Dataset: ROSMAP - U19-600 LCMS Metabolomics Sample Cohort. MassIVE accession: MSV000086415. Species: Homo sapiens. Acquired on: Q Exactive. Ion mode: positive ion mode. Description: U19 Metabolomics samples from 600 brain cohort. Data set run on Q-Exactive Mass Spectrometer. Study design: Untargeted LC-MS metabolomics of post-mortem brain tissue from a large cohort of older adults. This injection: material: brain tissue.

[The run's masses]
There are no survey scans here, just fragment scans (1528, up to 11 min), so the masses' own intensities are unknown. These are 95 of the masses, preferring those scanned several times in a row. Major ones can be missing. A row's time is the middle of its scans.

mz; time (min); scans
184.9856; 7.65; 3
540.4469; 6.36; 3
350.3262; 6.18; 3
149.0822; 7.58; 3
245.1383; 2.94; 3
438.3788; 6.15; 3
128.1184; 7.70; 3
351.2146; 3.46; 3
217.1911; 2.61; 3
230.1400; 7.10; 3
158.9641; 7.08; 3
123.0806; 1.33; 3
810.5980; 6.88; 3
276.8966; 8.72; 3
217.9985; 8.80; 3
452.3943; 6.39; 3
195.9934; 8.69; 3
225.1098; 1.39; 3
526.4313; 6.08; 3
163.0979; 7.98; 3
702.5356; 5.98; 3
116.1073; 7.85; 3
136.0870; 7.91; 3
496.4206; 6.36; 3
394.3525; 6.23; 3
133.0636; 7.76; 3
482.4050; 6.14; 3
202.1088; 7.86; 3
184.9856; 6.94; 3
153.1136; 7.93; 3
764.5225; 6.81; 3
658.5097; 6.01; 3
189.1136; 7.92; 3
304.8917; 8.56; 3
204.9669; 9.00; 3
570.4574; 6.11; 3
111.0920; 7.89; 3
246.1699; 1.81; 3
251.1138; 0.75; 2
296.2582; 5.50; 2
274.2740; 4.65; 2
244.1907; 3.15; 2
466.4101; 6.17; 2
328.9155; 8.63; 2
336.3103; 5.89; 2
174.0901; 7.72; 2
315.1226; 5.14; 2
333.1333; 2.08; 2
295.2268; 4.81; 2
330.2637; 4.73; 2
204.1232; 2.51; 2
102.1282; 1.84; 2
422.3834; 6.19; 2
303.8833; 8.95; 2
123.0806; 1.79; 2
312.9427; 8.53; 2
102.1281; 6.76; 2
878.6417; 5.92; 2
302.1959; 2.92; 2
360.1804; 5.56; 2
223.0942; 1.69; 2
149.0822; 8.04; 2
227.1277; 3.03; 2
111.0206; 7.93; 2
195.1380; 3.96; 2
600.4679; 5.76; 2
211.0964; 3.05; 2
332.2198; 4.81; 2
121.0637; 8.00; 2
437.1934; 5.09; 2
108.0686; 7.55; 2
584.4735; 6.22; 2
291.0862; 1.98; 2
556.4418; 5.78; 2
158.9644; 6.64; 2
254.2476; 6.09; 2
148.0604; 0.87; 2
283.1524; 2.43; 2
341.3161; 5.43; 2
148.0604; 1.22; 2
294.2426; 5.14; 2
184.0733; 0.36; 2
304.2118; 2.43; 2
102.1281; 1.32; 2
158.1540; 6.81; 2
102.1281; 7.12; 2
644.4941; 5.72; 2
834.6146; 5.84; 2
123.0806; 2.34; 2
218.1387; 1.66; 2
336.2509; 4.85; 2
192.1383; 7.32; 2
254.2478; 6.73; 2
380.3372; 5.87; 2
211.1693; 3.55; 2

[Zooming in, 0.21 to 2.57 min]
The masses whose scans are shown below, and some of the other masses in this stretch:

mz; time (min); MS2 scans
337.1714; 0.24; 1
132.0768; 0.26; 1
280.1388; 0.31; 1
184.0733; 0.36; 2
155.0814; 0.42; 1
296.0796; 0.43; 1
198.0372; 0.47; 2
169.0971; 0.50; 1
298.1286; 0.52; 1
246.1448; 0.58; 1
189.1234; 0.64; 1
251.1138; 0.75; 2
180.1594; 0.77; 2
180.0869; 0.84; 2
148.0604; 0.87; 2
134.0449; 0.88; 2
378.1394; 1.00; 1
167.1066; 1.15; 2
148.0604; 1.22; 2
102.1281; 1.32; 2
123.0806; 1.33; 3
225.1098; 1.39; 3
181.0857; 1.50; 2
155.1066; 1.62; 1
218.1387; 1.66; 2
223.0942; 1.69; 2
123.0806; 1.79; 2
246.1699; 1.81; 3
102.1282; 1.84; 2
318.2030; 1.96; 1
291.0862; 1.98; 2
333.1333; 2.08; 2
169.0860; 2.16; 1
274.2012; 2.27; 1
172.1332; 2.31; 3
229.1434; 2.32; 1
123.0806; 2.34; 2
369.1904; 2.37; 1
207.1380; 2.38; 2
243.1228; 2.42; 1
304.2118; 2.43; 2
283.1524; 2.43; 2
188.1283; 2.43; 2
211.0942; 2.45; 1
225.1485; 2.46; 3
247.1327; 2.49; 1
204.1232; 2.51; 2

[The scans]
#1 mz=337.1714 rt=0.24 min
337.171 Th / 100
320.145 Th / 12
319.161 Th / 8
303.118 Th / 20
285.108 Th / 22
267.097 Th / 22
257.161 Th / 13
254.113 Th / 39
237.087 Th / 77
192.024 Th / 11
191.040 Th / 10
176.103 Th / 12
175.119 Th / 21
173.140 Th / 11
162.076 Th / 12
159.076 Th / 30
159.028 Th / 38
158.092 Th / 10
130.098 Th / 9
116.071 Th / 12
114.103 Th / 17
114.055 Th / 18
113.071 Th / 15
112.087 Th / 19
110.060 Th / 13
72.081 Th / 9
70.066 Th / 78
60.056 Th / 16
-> Ion C12H25N4O7+, likely [M+H]+ of C12H24N4O7; structure open.
Peak assignments: 70.066 C4H8N+; 72.081 C4H10N+; 110.060 C6H8NO+; 112.087 C5H10N3+; 113.071 C5H9N2O+; 114.055 C5H8NO2+; 114.103 C5H12N3+; 116.071 C5H10NO2+; 130.098 C5H12N3O+; 158.092 C6H12N3O2+ loss of C6H13NO5; 159.028 C4H5N3O4+•; 159.076 C6H11N2O3+ loss of C6H14N2O4; 162.076 C6H12NO4+ loss of C6H13N3O3; 173.140 C7H17N4O+ loss of C5H8O6; 175.119 C6H15N4O2+ loss of C6H10O5; 176.103 C6H14N3O3+ loss of C6H11NO4; 237.087 C11H13N2O4+; 254.113 C11H16N3O4+; 257.161 C11H21N4O3+ loss of CH4O4; 319.161 C12H23N4O6+ loss of H2O; 320.145 C12H22N3O7+ loss of NH3; 337.171 precursor

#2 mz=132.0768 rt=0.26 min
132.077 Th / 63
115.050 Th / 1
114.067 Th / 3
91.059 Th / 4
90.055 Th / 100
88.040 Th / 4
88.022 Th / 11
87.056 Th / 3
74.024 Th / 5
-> Ion formula C4H10N3O2+; adduct and structure open.
Peak assignments: 74.024 C2H4NO2+ loss of C2H6N2; 90.055 C3H8NO2+ loss of CH2N2; 132.077 precursor

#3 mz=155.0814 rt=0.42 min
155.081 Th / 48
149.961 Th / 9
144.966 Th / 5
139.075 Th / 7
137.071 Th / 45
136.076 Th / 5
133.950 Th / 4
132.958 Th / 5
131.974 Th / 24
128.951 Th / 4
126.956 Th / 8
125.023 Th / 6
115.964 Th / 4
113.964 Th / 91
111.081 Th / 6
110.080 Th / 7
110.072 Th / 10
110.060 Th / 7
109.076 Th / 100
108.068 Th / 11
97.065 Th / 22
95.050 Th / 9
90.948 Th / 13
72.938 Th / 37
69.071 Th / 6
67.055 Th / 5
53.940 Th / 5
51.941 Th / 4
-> Ion C7H11N2O2+, likely [M+H]+ of C7H10N2O2; structure open.
Peak assignments: 67.055 C5H7+ loss of C2H4N2O2; 69.071 C5H9+ loss of C2H2N2O2; 95.050 C6H7O+ loss of CH4N2O; 97.065 C6H9O+ loss of CH2N2O; 108.068 C6H8N2+•; 109.076 C6H9N2+ loss of CH2O2; 110.060 C6H8NO+ loss of CH3NO; 137.071 C7H9N2O+ loss of H2O; 155.081 precursor

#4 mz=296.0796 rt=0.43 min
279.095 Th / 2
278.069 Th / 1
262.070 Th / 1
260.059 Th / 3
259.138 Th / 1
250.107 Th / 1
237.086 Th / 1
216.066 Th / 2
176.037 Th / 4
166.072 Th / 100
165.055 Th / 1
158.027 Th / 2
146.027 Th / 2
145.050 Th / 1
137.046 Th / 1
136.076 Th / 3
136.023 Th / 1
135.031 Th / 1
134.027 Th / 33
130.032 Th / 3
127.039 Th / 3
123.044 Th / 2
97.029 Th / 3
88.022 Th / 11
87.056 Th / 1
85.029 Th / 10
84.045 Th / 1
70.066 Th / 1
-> Ion C10H18NO7S+, likely [M+H]+ of C10H17NO7S; structure open.
Candidates for C10H17NO7S [M+H]+, with the chance of each: O=C(O)C1CSCN1C1OC(CO)C(O)C(O)C1O (in silico) 0.16; O=C(O)C1CSC(C2OC(CO)C(O)C(O)C2O)N1 0.05; other 0.79
Peak assignments: 85.029 C4H5O2+; 88.022 C3H6NS+; 134.027 C4H8NO2S+ loss of C6H10O5; 166.072 C5H12NO5+ loss of C5H6O2S

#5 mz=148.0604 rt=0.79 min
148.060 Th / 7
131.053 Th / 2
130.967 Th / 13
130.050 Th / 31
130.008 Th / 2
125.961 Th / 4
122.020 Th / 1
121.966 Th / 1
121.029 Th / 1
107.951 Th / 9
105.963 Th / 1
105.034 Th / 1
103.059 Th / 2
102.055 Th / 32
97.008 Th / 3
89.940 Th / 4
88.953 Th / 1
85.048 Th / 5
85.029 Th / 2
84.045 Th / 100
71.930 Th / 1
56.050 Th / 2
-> glutamic acid, C5H9NO4, [M+H]+, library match (level 2). SMILES NC(CCC(=O)O)C(=O)O.
Peak assignments: 56.050 C3H6N+ loss of C2H4O4; 84.045 C4H6NO+ loss of CH2O2 + H2O; 85.029 C4H5O2+ loss of CH5NO2; 102.055 C4H8NO2+ loss of CH2O2; 130.050 C5H8NO3+ loss of H2O; 148.060 precursor

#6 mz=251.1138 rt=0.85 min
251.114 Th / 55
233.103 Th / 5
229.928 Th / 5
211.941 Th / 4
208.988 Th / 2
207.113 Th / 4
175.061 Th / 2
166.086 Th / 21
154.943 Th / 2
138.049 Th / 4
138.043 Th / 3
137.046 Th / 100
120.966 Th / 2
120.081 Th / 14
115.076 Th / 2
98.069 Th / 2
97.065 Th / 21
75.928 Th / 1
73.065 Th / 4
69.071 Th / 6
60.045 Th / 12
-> Ion C11H15N4O3+, likely [M+H]+ of C11H14N4O3; structure open.
Candidates for C11H14N4O3 [M+H]+, with the chance of each: O=C(O)CCCCCn1cnc2c(=O)[nH]cnc21 (in silico) 0.16; Aristeromycin M, CC1CC(n2cnc3c(=O)[nH]cnc32)C(O)C1O 0.09; other 0.75
Peak assignments: 60.045 C2H6NO+ loss of C9H9N3O2; 69.071 C5H9+ loss of C6H6N4O3; 73.065 C4H9O+ loss of C7H6N4O2; 97.065 C6H9O+ loss of C5H6N4O2; 120.081 C8H10N+ loss of C3H5N3O3; 137.046 C5H5N4O+ loss of C6H10O2; 166.086 C9H12NO2+ loss of C2H3N3O; 233.103 C11H13N4O2+ loss of H2O; 251.114 precursor

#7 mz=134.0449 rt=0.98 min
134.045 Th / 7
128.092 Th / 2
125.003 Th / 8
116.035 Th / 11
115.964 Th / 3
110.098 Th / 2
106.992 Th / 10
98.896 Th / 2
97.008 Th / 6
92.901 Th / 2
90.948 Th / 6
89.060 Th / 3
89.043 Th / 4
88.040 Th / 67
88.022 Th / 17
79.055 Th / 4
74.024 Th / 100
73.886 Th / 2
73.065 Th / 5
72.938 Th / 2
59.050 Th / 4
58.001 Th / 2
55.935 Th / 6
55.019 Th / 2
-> Best structure, with high confidence: Aspartic acid, NC(CC(=O)O)C(=O)O (C4H7NO4, [M+H]+).
Candidates for C4H7NO4 [M+H]+, with the chance of each: Aspartic acid, NC(CC(=O)O)C(=O)O 0.95; other 0.05
Peak assignments: 74.024 C2H4NO2+ loss of C2H4O2; 88.040 C3H6NO2+ loss of CH2O2; 116.035 C4H6NO3+ loss of H2O; 134.045 precursor

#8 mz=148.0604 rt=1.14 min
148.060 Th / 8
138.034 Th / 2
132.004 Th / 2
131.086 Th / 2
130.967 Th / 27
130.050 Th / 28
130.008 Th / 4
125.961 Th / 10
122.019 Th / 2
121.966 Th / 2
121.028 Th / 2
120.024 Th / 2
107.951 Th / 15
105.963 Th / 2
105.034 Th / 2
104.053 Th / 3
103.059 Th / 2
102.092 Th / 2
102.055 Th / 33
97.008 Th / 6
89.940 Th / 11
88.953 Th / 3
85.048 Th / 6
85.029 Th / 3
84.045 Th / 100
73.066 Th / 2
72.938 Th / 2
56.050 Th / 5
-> Ion formula C5H10NO4+; adduct and structure open. Possibly formed in the source.
Peak assignments: 56.050 C3H6N+ loss of C2H4O4; 84.045 C4H6NO+ loss of CH2O2 + H2O; 102.055 C4H8NO2+ loss of CH2O2; 130.050 C5H8NO3+ loss of H2O; 148.060 precursor

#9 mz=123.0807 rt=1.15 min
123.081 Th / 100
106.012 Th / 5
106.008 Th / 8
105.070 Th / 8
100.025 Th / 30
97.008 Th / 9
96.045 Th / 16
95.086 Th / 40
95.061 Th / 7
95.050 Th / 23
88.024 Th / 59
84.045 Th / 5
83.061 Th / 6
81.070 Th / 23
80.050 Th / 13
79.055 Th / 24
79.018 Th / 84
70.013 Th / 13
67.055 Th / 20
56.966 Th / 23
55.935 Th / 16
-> Ion C8H11O+, likely [M+H]+ of C8H10O; structure open.
Peak assignments: 67.055 C5H7+ loss of C3H4O; 79.018 C5H3O+ loss of C3H8; 79.055 C6H7+ loss of C2H4O; 81.070 C6H9+ loss of C2H2O; 95.050 C6H7O+ loss of C2H4; 95.086 C7H11+ loss of CO; 105.070 C8H9+ loss of H2O; 123.081 precursor

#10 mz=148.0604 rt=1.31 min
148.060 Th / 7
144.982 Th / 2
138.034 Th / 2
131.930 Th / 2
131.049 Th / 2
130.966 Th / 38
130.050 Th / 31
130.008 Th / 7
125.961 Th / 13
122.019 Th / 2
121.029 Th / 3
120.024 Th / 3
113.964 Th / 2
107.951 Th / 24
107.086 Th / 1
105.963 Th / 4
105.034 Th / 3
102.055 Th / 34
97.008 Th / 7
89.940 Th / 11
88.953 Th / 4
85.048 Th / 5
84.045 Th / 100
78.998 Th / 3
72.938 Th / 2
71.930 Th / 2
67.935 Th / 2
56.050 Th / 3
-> Best structure, with high confidence: glutamic acid, NC(CCC(=O)O)C(=O)O (C5H9NO4, [M+H]+). Class: Carboxylic acids and derivatives.
Candidates for C5H9NO4 [M+H]+, with the chance of each: glutamic acid, NC(CCC(=O)O)C(=O)O 0.94; other 0.06
Peak assignments: 84.045 C4H6NO+ loss of CH2O2 + H2O; 102.055 C4H8NO2+ loss of CH2O2; 130.050 C5H8NO3+ loss of H2O; 148.060 precursor

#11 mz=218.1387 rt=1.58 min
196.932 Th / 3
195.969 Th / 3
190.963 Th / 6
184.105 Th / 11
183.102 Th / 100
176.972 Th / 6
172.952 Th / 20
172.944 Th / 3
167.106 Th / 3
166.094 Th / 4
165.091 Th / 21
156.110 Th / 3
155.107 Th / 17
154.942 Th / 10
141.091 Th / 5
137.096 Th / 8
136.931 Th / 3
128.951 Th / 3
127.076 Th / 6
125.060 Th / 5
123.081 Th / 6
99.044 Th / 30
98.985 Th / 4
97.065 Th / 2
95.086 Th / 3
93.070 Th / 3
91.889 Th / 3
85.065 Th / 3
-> Ion C10H20NO4+, likely [M+NH4]+ of C10H16O4; structure open.
Candidates for C10H16O4 [M+NH4]+, with the chance of each: 6,9-dioxo-decanoic acid, CC(=O)CCC(=O)CCCCC(=O)O 0.17; other 0.83
Peak assignments: 99.044 C5H7O2+ loss of C5H13NO2; 123.081 C8H11O+; 125.060 C7H9O2+; 127.076 C7H11O2+ loss of C3H9NO2; 137.096 C9H13O+; 141.091 C8H13O2+ loss of C2H7NO2; 155.107 C9H15O2+ loss of CH5NO2; 165.091 C10H13O2+ loss of 2 H2O + NH3; 183.102 C10H15O3+ loss of H2O + NH3

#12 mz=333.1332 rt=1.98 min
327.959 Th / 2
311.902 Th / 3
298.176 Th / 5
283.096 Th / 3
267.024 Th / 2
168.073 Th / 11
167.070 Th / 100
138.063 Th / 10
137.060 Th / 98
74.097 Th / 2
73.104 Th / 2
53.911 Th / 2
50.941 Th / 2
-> Ion formula C18H21O6+; adduct and structure open.
Peak assignments: 137.060 C8H9O2+ loss of C10H12O4; 167.070 C9H11O3+ loss of C9H10O3

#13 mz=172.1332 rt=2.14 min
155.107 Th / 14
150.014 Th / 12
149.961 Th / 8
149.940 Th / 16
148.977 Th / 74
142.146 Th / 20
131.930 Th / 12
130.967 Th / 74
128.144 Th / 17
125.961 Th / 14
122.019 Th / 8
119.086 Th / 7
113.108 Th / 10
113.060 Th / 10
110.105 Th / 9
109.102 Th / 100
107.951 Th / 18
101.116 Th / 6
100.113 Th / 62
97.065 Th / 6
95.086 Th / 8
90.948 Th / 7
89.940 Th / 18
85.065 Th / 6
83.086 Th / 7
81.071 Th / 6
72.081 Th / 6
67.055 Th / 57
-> Ion formula C9H18NO2+; adduct and structure open.
Peak assignments: 67.055 C5H7+ loss of C4H11NO2; 81.071 C6H9+ loss of C3H9NO2; 83.086 C6H11+ loss of C3H7NO2; 85.065 C5H9O+ loss of C4H9NO; 95.086 C7H11+ loss of C2H7NO2; 97.065 C6H9O+ loss of C3H9NO; 109.102 C8H13+ loss of CH5NO2; 113.060 C6H9O2+ loss of C3H9N; 119.086 C9H11+ loss of 2 H2O + NH3; 155.107 C9H15O2+ loss of NH3

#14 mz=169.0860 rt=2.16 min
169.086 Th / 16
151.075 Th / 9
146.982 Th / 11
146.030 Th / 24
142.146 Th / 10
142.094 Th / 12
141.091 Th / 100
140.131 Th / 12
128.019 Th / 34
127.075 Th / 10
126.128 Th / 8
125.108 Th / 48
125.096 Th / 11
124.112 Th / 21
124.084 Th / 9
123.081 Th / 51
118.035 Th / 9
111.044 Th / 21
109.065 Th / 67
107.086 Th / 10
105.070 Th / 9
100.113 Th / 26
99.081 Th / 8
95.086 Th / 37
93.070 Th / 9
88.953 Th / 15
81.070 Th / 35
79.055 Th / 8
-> Ion C9H13O3+, likely [M+H]+ of C9H12O3; structure open.
Peak assignments: 79.055 C6H7+ loss of C3H6O3; 81.070 C6H9+ loss of C3H4O3; 93.070 C7H9+ loss of C2H4O3; 95.086 C7H11+ loss of C2H2O3; 99.081 C6H11O+ loss of C3H2O2; 105.070 C8H9+ loss of CH2O2 + H2O; 107.086 C8H11+ loss of CH2O3; 109.065 C7H9O+ loss of C2H4O2; 111.044 C6H7O2+ loss of C3H6O; 123.081 C8H11O+ loss of CH2O2; 125.096 C8H13O+ loss of CO2; 127.075 C7H11O2+ loss of C2H2O; 141.091 C8H13O2+ loss of CO; 151.075 C9H11O2+ loss of H2O; 169.086 precursor

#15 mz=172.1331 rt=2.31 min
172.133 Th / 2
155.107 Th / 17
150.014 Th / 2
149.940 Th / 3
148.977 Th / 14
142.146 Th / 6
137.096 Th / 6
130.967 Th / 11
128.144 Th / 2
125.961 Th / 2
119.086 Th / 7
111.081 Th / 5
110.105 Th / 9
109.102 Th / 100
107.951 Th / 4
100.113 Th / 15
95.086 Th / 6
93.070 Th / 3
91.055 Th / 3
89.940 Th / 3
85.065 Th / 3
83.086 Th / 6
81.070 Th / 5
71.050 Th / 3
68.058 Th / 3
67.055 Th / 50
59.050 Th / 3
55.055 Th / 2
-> Ion C9H18NO2+, likely [M+NH4]+ of C9H14O2; structure open.
Peak assignments: 67.055 C5H7+ loss of C4H11NO2; 81.070 C6H9+ loss of C3H9NO2; 83.086 C6H11+ loss of C3H7NO2; 95.086 C7H11+ loss of C2H7NO2; 109.102 C8H13+ loss of CH5NO2; 111.081 C7H11O+ loss of C2H7NO; 119.086 C9H11+ loss of 2 H2O + NH3; 137.096 C9H13O+ loss of H2O + NH3; 155.107 C9H15O2+ loss of NH3; 172.133 precursor

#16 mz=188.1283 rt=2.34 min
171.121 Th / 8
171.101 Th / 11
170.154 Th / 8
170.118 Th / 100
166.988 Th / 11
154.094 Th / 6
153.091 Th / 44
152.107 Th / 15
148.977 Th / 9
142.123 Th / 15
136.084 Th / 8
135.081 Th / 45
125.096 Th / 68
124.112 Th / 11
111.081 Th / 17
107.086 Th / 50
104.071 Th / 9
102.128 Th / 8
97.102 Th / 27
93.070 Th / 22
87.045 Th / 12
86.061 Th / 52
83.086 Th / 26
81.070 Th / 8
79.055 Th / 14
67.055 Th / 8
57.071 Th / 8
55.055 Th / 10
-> Ion C9H18NO3+, likely [M+H]+ of C9H17NO3; structure open.
Candidates for C9H17NO3 [M+H]+, with the chance of each: 9-amino-9-oxononanoic acid, NC(=O)CCCCCCCC(=O)O 0.52; 8-amino-7-oxononanoic acid, CC(N)C(=O)CCCCCC(=O)O 0.07; 8-amino-2-methyl-8-oxooctanoic acid, CC(CCCCCC(N)=O)C(=O)O 0.05; other 0.36
Peak assignments: 55.055 C4H7+ loss of C5H11NO3; 57.071 C4H9+ loss of C5H9NO3; 67.055 C5H7+ loss of C4H11NO3; 79.055 C6H7+; 81.070 C6H9+ loss of C3H9NO3; 83.086 C6H11+ loss of C3H7NO3; 86.061 C4H8NO+ loss of C5H10O2; 87.045 C4H7O2+ loss of C5H11NO; 93.070 C7H9+; 97.102 C7H13+ loss of C2H5NO3; 102.128 C6H16N+ loss of C3H2O3; 104.071 C4H10NO2+ loss of C5H8O; 107.086 C8H11+; 111.081 C7H11O+ loss of C2H7NO2; 124.112 C8H14N+ loss of CH2O2 + H2O; 125.096 C8H13O+ loss of CH5NO2; 135.081 C9H11O+ loss of 2 H2O + NH3; 142.123 C8H16NO+ loss of CH2O2; 152.107 C9H14NO+ loss of 2 H2O; 153.091 C9H13O2+ loss of H2O + NH3; 170.118 C9H16NO2+ loss of H2O; 171.101 C9H15O3+ loss of NH3

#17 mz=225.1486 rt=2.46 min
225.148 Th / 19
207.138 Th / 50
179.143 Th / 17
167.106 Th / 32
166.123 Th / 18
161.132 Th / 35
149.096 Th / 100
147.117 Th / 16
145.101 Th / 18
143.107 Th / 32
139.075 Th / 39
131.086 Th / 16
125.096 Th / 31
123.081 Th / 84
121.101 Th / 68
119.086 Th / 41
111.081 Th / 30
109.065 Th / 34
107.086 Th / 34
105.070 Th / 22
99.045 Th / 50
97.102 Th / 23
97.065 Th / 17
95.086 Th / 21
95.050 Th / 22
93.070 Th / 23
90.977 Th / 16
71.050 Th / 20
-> Ion formula C13H21O3+; adduct and structure open.
Peak assignments: 71.050 C4H7O+ loss of C9H14O2; 93.070 C7H9+ loss of C6H12O3; 95.050 C6H7O+ loss of C7H14O2; 95.086 C7H11+ loss of C6H10O3; 97.065 C6H9O+ loss of C7H12O2; 97.102 C7H13+ loss of C6H8O3; 99.045 C5H7O2+ loss of C8H14O; 105.070 C8H9+ loss of C5H12O3; 107.086 C8H11+ loss of C5H10O3; 109.065 C7H9O+ loss of C6H12O2; 111.081 C7H11O+ loss of C6H10O2; 119.086 C9H11+ loss of C4H10O3; 121.101 C9H13+ loss of C4H8O3; 123.081 C8H11O+ loss of C5H10O2; 125.096 C8H13O+ loss of C5H8O2; 131.086 C10H11+; 139.075 C8H11O2+ loss of C5H10O; 143.107 C8H15O2+ loss of C5H6O; 145.101 C11H13+; 147.117 C11H15+ loss of C2H6O3; 149.096 C10H13O+ loss of C3H8O2; 161.132 C12H17+ loss of CH2O2 + H2O; 167.106 C10H15O2+ loss of C3H6O; 179.143 C12H19O+ loss of CH2O2; 207.138 C13H19O2+ loss of H2O; 225.148 precursor

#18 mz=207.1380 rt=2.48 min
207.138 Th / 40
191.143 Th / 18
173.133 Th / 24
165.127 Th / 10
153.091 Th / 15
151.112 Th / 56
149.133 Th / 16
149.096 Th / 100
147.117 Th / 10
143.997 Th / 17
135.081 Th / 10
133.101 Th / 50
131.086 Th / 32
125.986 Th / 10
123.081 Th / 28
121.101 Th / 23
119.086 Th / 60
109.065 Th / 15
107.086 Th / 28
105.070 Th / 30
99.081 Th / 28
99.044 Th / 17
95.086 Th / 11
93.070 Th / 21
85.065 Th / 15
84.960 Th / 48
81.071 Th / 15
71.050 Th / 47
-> Ion formula C13H19O2+; adduct and structure open.
Peak assignments: 71.050 C4H7O+ loss of C9H12O; 81.071 C6H9+ loss of C7H10O2; 85.065 C5H9O+ loss of C8H10O; 93.070 C7H9+ loss of C6H10O2; 95.086 C7H11+ loss of C6H8O2; 99.044 C5H7O2+ loss of C8H12; 99.081 C6H11O+ loss of C7H8O; 105.070 C8H9+ loss of C5H10O2; 107.086 C8H11+ loss of C5H8O2; 109.065 C7H9O+ loss of C6H10O; 119.086 C9H11+ loss of C4H8O2; 121.101 C9H13+ loss of C4H6O2; 123.081 C8H11O+ loss of C5H8O; 131.086 C10H11+ loss of C3H8O2; 133.101 C10H13+ loss of C3H6O2; 135.081 C9H11O+ loss of C4H8O; 147.117 C11H15+ loss of C2H4O2; 149.096 C10H13O+ loss of C3H6O; 149.133 C11H17+ loss of C2H2O2; 151.112 C10H15O+ loss of C3H4O; 153.091 C9H13O2+ loss of C4H6; 165.127 C11H17O+ loss of C2H2O; 207.138 precursor

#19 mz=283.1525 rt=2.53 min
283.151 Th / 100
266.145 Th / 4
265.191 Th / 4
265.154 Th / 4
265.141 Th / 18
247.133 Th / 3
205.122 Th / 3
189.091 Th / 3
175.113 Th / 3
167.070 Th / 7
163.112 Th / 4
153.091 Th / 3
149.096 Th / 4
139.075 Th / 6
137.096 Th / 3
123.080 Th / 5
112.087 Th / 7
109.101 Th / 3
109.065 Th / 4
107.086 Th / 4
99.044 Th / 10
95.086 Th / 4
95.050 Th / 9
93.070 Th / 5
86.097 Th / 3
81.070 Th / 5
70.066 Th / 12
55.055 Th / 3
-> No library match. No formula scored well. Neutral losses: 2 H2O to 247.133, C6H10O4 to 137.096. By mass alone: 137.096 C9H13O+, 123.080 C8H11O+, 112.087 C5H10N3+, 109.101 C8H13+, 109.065 C7H9O+, 107.086 C8H11+, 99.044 C5H7O2+, 95.086 C7H11+, 93.070 C7H9+, 86.097 C5H12N+, 81.070 C6H9+. Often a marker: 86.097 (leucine or isoleucine immonium); isomers are possible.

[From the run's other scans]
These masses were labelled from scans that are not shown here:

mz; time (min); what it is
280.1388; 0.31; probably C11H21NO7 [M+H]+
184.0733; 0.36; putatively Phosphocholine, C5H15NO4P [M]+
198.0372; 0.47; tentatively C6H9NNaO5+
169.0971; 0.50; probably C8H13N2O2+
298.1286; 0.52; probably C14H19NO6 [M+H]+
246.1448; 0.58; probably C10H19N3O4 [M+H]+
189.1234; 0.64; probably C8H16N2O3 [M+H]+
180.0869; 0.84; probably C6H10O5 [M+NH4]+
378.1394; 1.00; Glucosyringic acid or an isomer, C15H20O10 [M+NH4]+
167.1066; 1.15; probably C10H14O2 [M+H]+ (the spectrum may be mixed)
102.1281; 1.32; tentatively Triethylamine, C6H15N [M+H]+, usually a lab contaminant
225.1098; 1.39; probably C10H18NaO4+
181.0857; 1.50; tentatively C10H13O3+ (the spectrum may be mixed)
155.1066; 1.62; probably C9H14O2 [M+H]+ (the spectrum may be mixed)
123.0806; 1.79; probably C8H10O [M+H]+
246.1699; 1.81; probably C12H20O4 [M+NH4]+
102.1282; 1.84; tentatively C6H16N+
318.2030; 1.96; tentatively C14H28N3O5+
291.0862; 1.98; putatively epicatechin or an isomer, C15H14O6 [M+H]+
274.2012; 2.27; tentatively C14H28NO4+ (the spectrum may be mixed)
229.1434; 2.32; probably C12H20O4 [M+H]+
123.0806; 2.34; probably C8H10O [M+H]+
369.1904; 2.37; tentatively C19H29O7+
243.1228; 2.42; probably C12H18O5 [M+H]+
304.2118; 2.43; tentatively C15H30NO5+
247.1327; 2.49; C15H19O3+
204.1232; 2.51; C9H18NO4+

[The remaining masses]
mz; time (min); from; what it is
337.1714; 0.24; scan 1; probably C12H24N4O7 [M+H]+
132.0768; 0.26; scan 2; C4H10N3O2+
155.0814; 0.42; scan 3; probably C7H10N2O2 [M+H]+
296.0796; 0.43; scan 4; probably C10H17NO7S [M+H]+
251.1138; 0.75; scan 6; probably C11H14N4O3 [M+H]+
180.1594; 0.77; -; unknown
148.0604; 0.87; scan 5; putatively glutamic acid, C5H9NO4 [M+H]+
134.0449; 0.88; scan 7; Aspartic acid, C4H7NO4 [M+H]+
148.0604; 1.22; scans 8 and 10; glutamic acid, C5H9NO4 [M+H]+
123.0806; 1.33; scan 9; probably C8H10O [M+H]+
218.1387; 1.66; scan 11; probably C10H16O4 [M+NH4]+
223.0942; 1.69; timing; probably [M+Na]+ of the molecule that gives 218.1387 (C10H16O4)
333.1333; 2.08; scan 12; C18H21O6+
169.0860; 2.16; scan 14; probably C9H12O3 [M+H]+
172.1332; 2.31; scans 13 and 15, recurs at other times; probably C9H14O2 [M+NH4]+ (perhaps background, or a peak's tail)
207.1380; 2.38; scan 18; C13H19O2+
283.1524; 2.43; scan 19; unknown
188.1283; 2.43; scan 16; probably C9H17NO3 [M+H]+
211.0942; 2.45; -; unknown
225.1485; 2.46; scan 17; C13H21O3+

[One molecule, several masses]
- At 1.66 min, 2 masses probably come from one molecule, C10H16O4: 218.1387 [M+NH4]+ and 223.0942 [M+Na]+.